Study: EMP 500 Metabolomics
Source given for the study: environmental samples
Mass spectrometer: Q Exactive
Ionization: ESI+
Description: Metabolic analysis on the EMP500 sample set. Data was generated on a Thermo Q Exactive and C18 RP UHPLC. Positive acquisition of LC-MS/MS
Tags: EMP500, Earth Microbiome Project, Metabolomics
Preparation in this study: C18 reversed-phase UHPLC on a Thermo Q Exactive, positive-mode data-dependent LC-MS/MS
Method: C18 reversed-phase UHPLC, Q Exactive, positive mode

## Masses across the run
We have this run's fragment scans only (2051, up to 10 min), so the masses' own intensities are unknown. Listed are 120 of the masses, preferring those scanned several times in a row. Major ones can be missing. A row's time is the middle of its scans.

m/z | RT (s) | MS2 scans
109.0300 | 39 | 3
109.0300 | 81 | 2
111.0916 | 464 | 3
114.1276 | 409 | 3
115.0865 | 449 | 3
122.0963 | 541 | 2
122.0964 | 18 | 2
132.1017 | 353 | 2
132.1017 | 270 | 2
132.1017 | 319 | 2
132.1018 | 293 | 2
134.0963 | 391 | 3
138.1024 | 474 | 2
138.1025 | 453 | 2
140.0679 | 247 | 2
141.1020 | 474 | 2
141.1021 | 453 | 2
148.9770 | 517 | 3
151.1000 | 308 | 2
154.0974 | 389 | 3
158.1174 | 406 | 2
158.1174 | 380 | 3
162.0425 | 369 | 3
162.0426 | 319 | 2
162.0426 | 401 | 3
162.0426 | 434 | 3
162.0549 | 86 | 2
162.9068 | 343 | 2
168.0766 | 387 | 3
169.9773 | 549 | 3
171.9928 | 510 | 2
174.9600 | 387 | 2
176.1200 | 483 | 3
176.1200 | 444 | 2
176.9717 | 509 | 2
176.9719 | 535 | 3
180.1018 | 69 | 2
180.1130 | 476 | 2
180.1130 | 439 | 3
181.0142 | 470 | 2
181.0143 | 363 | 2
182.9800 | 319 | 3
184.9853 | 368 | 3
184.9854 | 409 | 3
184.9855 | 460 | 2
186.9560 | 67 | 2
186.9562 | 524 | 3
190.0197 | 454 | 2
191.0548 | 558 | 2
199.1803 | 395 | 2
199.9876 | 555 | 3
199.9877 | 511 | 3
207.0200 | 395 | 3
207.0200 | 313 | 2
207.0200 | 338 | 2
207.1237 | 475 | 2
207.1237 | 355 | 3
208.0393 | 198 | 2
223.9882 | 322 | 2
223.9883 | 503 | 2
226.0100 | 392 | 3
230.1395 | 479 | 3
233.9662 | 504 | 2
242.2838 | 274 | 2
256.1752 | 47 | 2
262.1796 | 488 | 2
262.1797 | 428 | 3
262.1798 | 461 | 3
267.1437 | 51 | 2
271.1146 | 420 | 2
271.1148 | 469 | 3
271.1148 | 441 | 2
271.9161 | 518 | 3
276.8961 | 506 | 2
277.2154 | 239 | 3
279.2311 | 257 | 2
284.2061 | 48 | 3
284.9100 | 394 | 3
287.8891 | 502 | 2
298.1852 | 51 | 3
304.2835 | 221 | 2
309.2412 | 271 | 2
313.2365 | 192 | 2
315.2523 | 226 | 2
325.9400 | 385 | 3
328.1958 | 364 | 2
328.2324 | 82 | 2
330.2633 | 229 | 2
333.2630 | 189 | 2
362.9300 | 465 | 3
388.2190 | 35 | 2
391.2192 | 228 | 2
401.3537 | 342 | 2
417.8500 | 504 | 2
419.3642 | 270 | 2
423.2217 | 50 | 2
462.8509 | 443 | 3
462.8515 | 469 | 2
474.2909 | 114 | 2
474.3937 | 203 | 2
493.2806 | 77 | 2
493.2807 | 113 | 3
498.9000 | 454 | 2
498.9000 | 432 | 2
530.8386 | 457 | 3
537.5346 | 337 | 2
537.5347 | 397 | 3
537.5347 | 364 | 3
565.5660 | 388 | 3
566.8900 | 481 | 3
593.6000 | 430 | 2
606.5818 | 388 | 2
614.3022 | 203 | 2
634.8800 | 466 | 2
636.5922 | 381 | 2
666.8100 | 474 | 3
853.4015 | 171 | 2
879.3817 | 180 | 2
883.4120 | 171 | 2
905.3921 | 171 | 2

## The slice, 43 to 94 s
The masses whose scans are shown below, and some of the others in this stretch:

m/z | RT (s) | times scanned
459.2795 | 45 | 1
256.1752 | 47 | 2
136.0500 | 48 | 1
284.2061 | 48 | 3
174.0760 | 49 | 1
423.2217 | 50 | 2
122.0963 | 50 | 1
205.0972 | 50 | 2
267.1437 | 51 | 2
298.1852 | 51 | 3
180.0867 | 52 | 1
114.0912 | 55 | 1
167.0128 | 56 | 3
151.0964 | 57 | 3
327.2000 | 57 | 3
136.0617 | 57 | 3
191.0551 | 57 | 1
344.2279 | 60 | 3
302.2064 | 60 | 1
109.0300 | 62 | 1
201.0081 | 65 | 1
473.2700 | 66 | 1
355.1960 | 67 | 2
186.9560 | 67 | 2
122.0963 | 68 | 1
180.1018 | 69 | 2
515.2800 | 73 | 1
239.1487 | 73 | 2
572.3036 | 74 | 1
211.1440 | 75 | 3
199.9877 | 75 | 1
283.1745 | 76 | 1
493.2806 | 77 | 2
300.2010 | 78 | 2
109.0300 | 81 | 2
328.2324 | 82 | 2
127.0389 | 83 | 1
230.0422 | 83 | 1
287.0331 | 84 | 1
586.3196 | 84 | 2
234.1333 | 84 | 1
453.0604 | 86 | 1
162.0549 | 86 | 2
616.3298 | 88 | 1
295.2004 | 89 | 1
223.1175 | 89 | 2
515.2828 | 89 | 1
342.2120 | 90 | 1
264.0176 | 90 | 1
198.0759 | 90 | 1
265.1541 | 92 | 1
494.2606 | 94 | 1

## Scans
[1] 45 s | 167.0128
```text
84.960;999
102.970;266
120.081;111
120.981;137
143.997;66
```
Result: Reads as inorganic or metal-containing ion. Estimated probability 0.80.

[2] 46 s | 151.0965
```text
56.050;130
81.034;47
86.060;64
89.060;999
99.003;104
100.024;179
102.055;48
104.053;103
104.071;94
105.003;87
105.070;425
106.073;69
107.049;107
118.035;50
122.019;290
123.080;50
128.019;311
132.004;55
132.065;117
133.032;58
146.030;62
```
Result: Likely formula C6H14O4 ([M+H]+, ion C6H15O4+). Much of the strong signal is not assigned to this ion.

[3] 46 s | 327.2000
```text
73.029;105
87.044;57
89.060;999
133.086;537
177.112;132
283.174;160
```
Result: Likely heptaethylene glycol, OCCOCCOCCOCCOCCOCCOCCO (C14H30O8, [M+H]+). Estimated probability 0.74. Class: Organooxygen compounds.
Peak assignments:
73.029: C3H5O2+
87.044: C4H7O2+
89.060: C4H9O2+ (piece *CCOCCO)
133.086: C6H13O3+ (piece *CCOCCOCCO)
177.112: C8H17O4+ (piece *CCOCCOCCOCCO)
283.174: C12H27O7+ loss of C2H4O
Possible structures for C14H30O8 [M+H]+ (probability):
0.74 heptaethylene glycol, OCCOCCOCCOCCOCCOCCOCCO
0.26 other

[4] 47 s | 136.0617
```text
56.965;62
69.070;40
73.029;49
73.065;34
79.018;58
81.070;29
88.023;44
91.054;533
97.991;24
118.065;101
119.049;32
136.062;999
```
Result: Ion formula probably C5H6N5+.

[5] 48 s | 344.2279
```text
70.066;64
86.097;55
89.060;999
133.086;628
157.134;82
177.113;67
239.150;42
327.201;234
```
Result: heptaethylene glycol, OCCOCCOCCOCCOCCOCCOCCO; C14H30O8, [M+NH4]+. No standard was run. Estimated probability 0.94.
Peak assignments:
89.060: C4H9O2+ (piece *CCOCCO)
133.086: C6H13O3+ (piece *CCOCCOCCO)
177.113: C8H17O4+ (piece *CCOCCOCCOCCO)
239.150: C10H23O6+ (piece *OCCOCCOCCOCCOCCO)
327.201: C14H31O8+ loss of NH3
Possible structures for C14H30O8 [M+NH4]+ (probability):
0.94 heptaethylene glycol, OCCOCCOCCOCCOCCOCCOCCO
0.06 other

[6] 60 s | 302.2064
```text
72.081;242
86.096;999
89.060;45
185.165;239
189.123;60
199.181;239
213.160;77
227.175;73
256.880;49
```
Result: Likely formula C14H27N3O4 ([M+H]+, ion C14H28N3O4+). Estimated probability 0.96.
Peak assignments:
72.081: C4H10N+
86.096: C5H12N+
185.165: C10H21N2O+
189.123: C8H17N2O3+
199.181: C11H23N2O+
213.160: C11H21N2O2+ loss of C3H7NO2
227.175: C12H23N2O2+ loss of C2H5NO2

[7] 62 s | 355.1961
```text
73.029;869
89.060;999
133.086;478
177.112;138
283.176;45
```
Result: Likely formula C15H30O9 ([M+H]+, ion C15H31O9+). Estimated probability 0.98. Class: Carboxylic acids and derivatives.
Peak assignments:
73.029: C3H5O2+
89.060: C4H9O2+
133.086: C6H13O3+
177.112: C8H17O4+
283.176: C12H27O7+ loss of C3H4O2
Possible structures for C15H30O9 [M+H]+ (probability):
0.22 O=COCCOCCOCCOCCOCCOCCOCCO (in silico)
0.78 other

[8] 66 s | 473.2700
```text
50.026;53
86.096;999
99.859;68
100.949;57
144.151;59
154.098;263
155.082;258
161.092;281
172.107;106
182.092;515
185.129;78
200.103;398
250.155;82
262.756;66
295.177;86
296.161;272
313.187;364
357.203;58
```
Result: Low-mass fragments fit 172.107 C7H14N3O2+, 161.092 C6H13N2O3+, 86.096 C5H12N+. Formula: undetermined. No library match.

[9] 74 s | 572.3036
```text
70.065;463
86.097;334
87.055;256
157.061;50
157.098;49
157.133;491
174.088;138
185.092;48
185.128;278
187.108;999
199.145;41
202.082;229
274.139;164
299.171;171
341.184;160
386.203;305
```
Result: Low-mass fragments fit 87.055 C3H7N2O+, 86.097 C5H12N+, 70.065 C4H8N+. Formula: undetermined. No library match.

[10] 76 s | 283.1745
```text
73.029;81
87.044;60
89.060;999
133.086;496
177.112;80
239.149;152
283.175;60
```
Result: Neutral formula C12H26O7 ([M+H]+); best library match Hexaethylene glycol, SMILES OCCOCCOCCOCCOCCOCCO.
Peak assignments:
87.044: C4H7O2+
89.060: C4H9O2+ (piece *CCOCCO)
133.086: C6H13O3+ (piece *CCOCCOCCO)
177.112: C8H17O4+ (piece *CCOCCOCCOCCO)
239.149: C10H23O6+ loss of C2H4O
283.175: C12H27O7+ precursor

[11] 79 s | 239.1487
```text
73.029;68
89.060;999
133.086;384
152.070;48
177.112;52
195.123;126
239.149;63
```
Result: Ion formula C10H23O6+; adduct and structure open. Estimated probability 1.00. Class: Organooxygen compounds. Possibly formed in the source.
Peak assignments:
73.029: C3H5O2+
89.060: C4H9O2+
133.086: C6H13O3+
177.112: C8H17O4+ loss of C2H6O2
195.123: C8H19O5+ loss of C2H4O
239.149: C10H23O6+ precursor

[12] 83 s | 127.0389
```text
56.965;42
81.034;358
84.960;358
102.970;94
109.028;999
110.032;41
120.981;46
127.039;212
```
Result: Ion formula C6H7O3+; adduct and structure open. Estimated probability 1.00.
Peak assignments:
81.034: C5H5O+ loss of CH2O2
109.028: C6H5O2+ loss of H2O
127.039: C6H7O3+ precursor

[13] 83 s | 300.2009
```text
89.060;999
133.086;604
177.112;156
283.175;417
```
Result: Hexaethylene glycol, OCCOCCOCCOCCOCCOCCO; C12H26O7, [M+NH4]+. No standard was run. Estimated probability 0.95. Class: Organooxygen compounds.
Peak assignments:
89.060: C4H9O2+ (piece *CCOCCO)
133.086: C6H13O3+ (piece *CCOCCOCCO)
283.175: C12H27O7+ loss of NH3
Possible structures for C12H26O7 [M+NH4]+ (probability):
0.95 Hexaethylene glycol, OCCOCCOCCOCCOCCOCCO
0.05 other

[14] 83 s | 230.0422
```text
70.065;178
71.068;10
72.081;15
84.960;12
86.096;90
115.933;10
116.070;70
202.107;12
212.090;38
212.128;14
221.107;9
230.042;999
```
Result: Ion formula C10H9NNaO4+; adduct and structure open. This ion alone may not settle the call.

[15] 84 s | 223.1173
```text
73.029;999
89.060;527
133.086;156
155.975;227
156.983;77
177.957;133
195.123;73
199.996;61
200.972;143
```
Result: Likely formula C9H18O6 ([M+H]+, ion C9H19O6+). Estimated probability 0.92. Class: Carboxylic acids and derivatives.
Peak assignments:
73.029: C3H5O2+
89.060: C4H9O2+
133.086: C6H13O3+ loss of C3H6O3
195.123: C8H19O5+ loss of CO
Possible structures for C9H18O6 [M+H]+ (probability):
0.62 2-[2-[2-(2-hydroxyethoxy)ethoxy]ethoxy]ethyl formate, O=COCCOCCOCCOCCO
0.38 other

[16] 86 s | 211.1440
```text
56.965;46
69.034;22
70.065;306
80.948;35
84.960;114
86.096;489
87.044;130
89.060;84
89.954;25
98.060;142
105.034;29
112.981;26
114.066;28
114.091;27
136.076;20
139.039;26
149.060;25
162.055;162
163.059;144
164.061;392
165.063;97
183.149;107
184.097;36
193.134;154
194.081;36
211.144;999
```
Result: Likely formula C11H18N2O2 ([M+H]+, ion C11H19N2O2+). Estimated probability 0.98. Class: Carboxylic acids and derivatives.
Peak assignments:
69.034: C4H5O+
70.065: C4H8N+
86.096: C5H12N+
87.044: C4H7O2+
98.060: C5H8NO+
105.034: C7H5O+
114.091: C6H12NO+ loss of C5H7NO
136.076: C8H10NO+ loss of C3H9NO
183.149: C10H19N2O+ loss of CO
193.134: C11H17N2O+ loss of H2O
211.144: C11H19N2O2+ precursor
Possible structures for C11H18N2O2 [M+H]+ (probability):
0.22 Cyclo(proline-leucine), CC(C)CC1NC(=O)C2CCCN2C1=O
0.78 other

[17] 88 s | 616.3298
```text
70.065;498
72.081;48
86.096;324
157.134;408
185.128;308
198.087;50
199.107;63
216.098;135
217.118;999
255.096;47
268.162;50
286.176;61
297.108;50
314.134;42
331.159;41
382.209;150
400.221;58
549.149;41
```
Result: Low-mass fragments fit 157.134 C8H17N2O+, 86.096 C5H12N+, 70.065 C4H8N+. Formula: undetermined. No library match.

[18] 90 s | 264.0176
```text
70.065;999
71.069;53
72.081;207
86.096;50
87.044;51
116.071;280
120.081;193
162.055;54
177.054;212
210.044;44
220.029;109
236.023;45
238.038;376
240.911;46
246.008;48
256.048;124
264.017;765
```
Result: Mass differences fit CO2 to 220.029. Low-mass fragments fit 87.044 C4H7O2+, 70.065 C4H8N+. Formula: undetermined. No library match.

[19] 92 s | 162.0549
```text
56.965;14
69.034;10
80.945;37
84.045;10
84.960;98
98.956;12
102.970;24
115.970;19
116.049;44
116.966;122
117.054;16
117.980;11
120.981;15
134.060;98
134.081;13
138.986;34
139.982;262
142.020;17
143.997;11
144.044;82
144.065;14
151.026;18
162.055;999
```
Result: Ion formula C9H8NO2+; adduct and structure open. Possibly formed in the source.

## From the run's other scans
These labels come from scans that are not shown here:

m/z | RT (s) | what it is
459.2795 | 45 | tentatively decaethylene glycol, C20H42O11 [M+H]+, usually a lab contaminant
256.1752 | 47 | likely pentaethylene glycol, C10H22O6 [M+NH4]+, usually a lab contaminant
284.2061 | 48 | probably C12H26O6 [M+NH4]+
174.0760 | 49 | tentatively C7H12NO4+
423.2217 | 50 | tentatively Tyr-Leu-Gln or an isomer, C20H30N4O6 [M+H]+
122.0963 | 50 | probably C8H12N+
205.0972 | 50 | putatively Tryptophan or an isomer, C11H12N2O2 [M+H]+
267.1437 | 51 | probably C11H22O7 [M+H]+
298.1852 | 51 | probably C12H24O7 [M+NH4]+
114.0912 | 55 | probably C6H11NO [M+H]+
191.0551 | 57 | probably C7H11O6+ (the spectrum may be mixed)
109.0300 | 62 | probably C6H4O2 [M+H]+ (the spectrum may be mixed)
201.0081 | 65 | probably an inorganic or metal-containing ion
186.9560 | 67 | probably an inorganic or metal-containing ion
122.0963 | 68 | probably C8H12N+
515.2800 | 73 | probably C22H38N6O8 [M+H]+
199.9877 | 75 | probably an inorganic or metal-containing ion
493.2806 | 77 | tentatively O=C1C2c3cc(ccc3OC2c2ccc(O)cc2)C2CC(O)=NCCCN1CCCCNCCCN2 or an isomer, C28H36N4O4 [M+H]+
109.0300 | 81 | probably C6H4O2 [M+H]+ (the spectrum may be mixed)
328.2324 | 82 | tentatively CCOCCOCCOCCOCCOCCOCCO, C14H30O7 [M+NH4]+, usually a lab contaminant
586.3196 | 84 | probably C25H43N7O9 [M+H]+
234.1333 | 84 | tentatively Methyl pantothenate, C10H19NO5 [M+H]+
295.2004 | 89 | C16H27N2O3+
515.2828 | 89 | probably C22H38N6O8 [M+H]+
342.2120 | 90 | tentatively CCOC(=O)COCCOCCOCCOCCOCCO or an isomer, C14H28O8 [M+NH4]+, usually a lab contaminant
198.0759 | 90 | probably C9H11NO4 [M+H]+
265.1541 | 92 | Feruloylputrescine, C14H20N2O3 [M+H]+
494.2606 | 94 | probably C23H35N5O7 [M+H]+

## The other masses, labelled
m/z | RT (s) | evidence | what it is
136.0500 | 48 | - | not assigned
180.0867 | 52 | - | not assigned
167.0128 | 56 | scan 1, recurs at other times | probably an inorganic or metal-containing ion (perhaps background, or a peak's tail)
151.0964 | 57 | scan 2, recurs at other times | probably C6H14O4 [M+H]+ (the spectrum may be mixed) (perhaps background, or a peak's tail)
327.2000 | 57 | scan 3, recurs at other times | likely heptaethylene glycol, C14H30O8 [M+H]+, usually a lab contaminant (perhaps background, or a peak's tail)
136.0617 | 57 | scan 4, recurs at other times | tentatively C5H6N5+ (perhaps background, or a peak's tail)
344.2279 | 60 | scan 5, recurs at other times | heptaethylene glycol, C14H30O8 [M+NH4]+, usually a lab contaminant (perhaps background, or a peak's tail)
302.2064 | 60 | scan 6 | probably C14H27N3O4 [M+H]+
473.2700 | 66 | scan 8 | not assigned
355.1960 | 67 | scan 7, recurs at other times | probably C15H30O9 [M+H]+ (perhaps background, or a peak's tail)
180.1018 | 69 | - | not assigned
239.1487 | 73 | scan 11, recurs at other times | C10H23O6+ (perhaps background, or a peak's tail)
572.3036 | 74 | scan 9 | not assigned
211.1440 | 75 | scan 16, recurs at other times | probably C11H18N2O2 [M+H]+ (perhaps background, or a peak's tail)
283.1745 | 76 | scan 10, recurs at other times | putatively Hexaethylene glycol, C12H26O7 [M+H]+, usually a lab contaminant (perhaps background, or a peak's tail)
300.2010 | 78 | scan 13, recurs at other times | Hexaethylene glycol, C12H26O7 [M+NH4]+, usually a lab contaminant (perhaps background, or a peak's tail)
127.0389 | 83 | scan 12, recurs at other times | C6H7O3+ (perhaps background, or a peak's tail)
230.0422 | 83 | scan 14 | probably C10H9NNaO4+
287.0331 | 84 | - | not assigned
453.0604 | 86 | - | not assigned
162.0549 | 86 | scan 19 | probably C9H8NO2+
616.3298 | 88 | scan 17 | not assigned
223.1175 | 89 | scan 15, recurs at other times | probably C9H18O6 [M+H]+ (perhaps background, or a peak's tail)
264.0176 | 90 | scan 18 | not assigned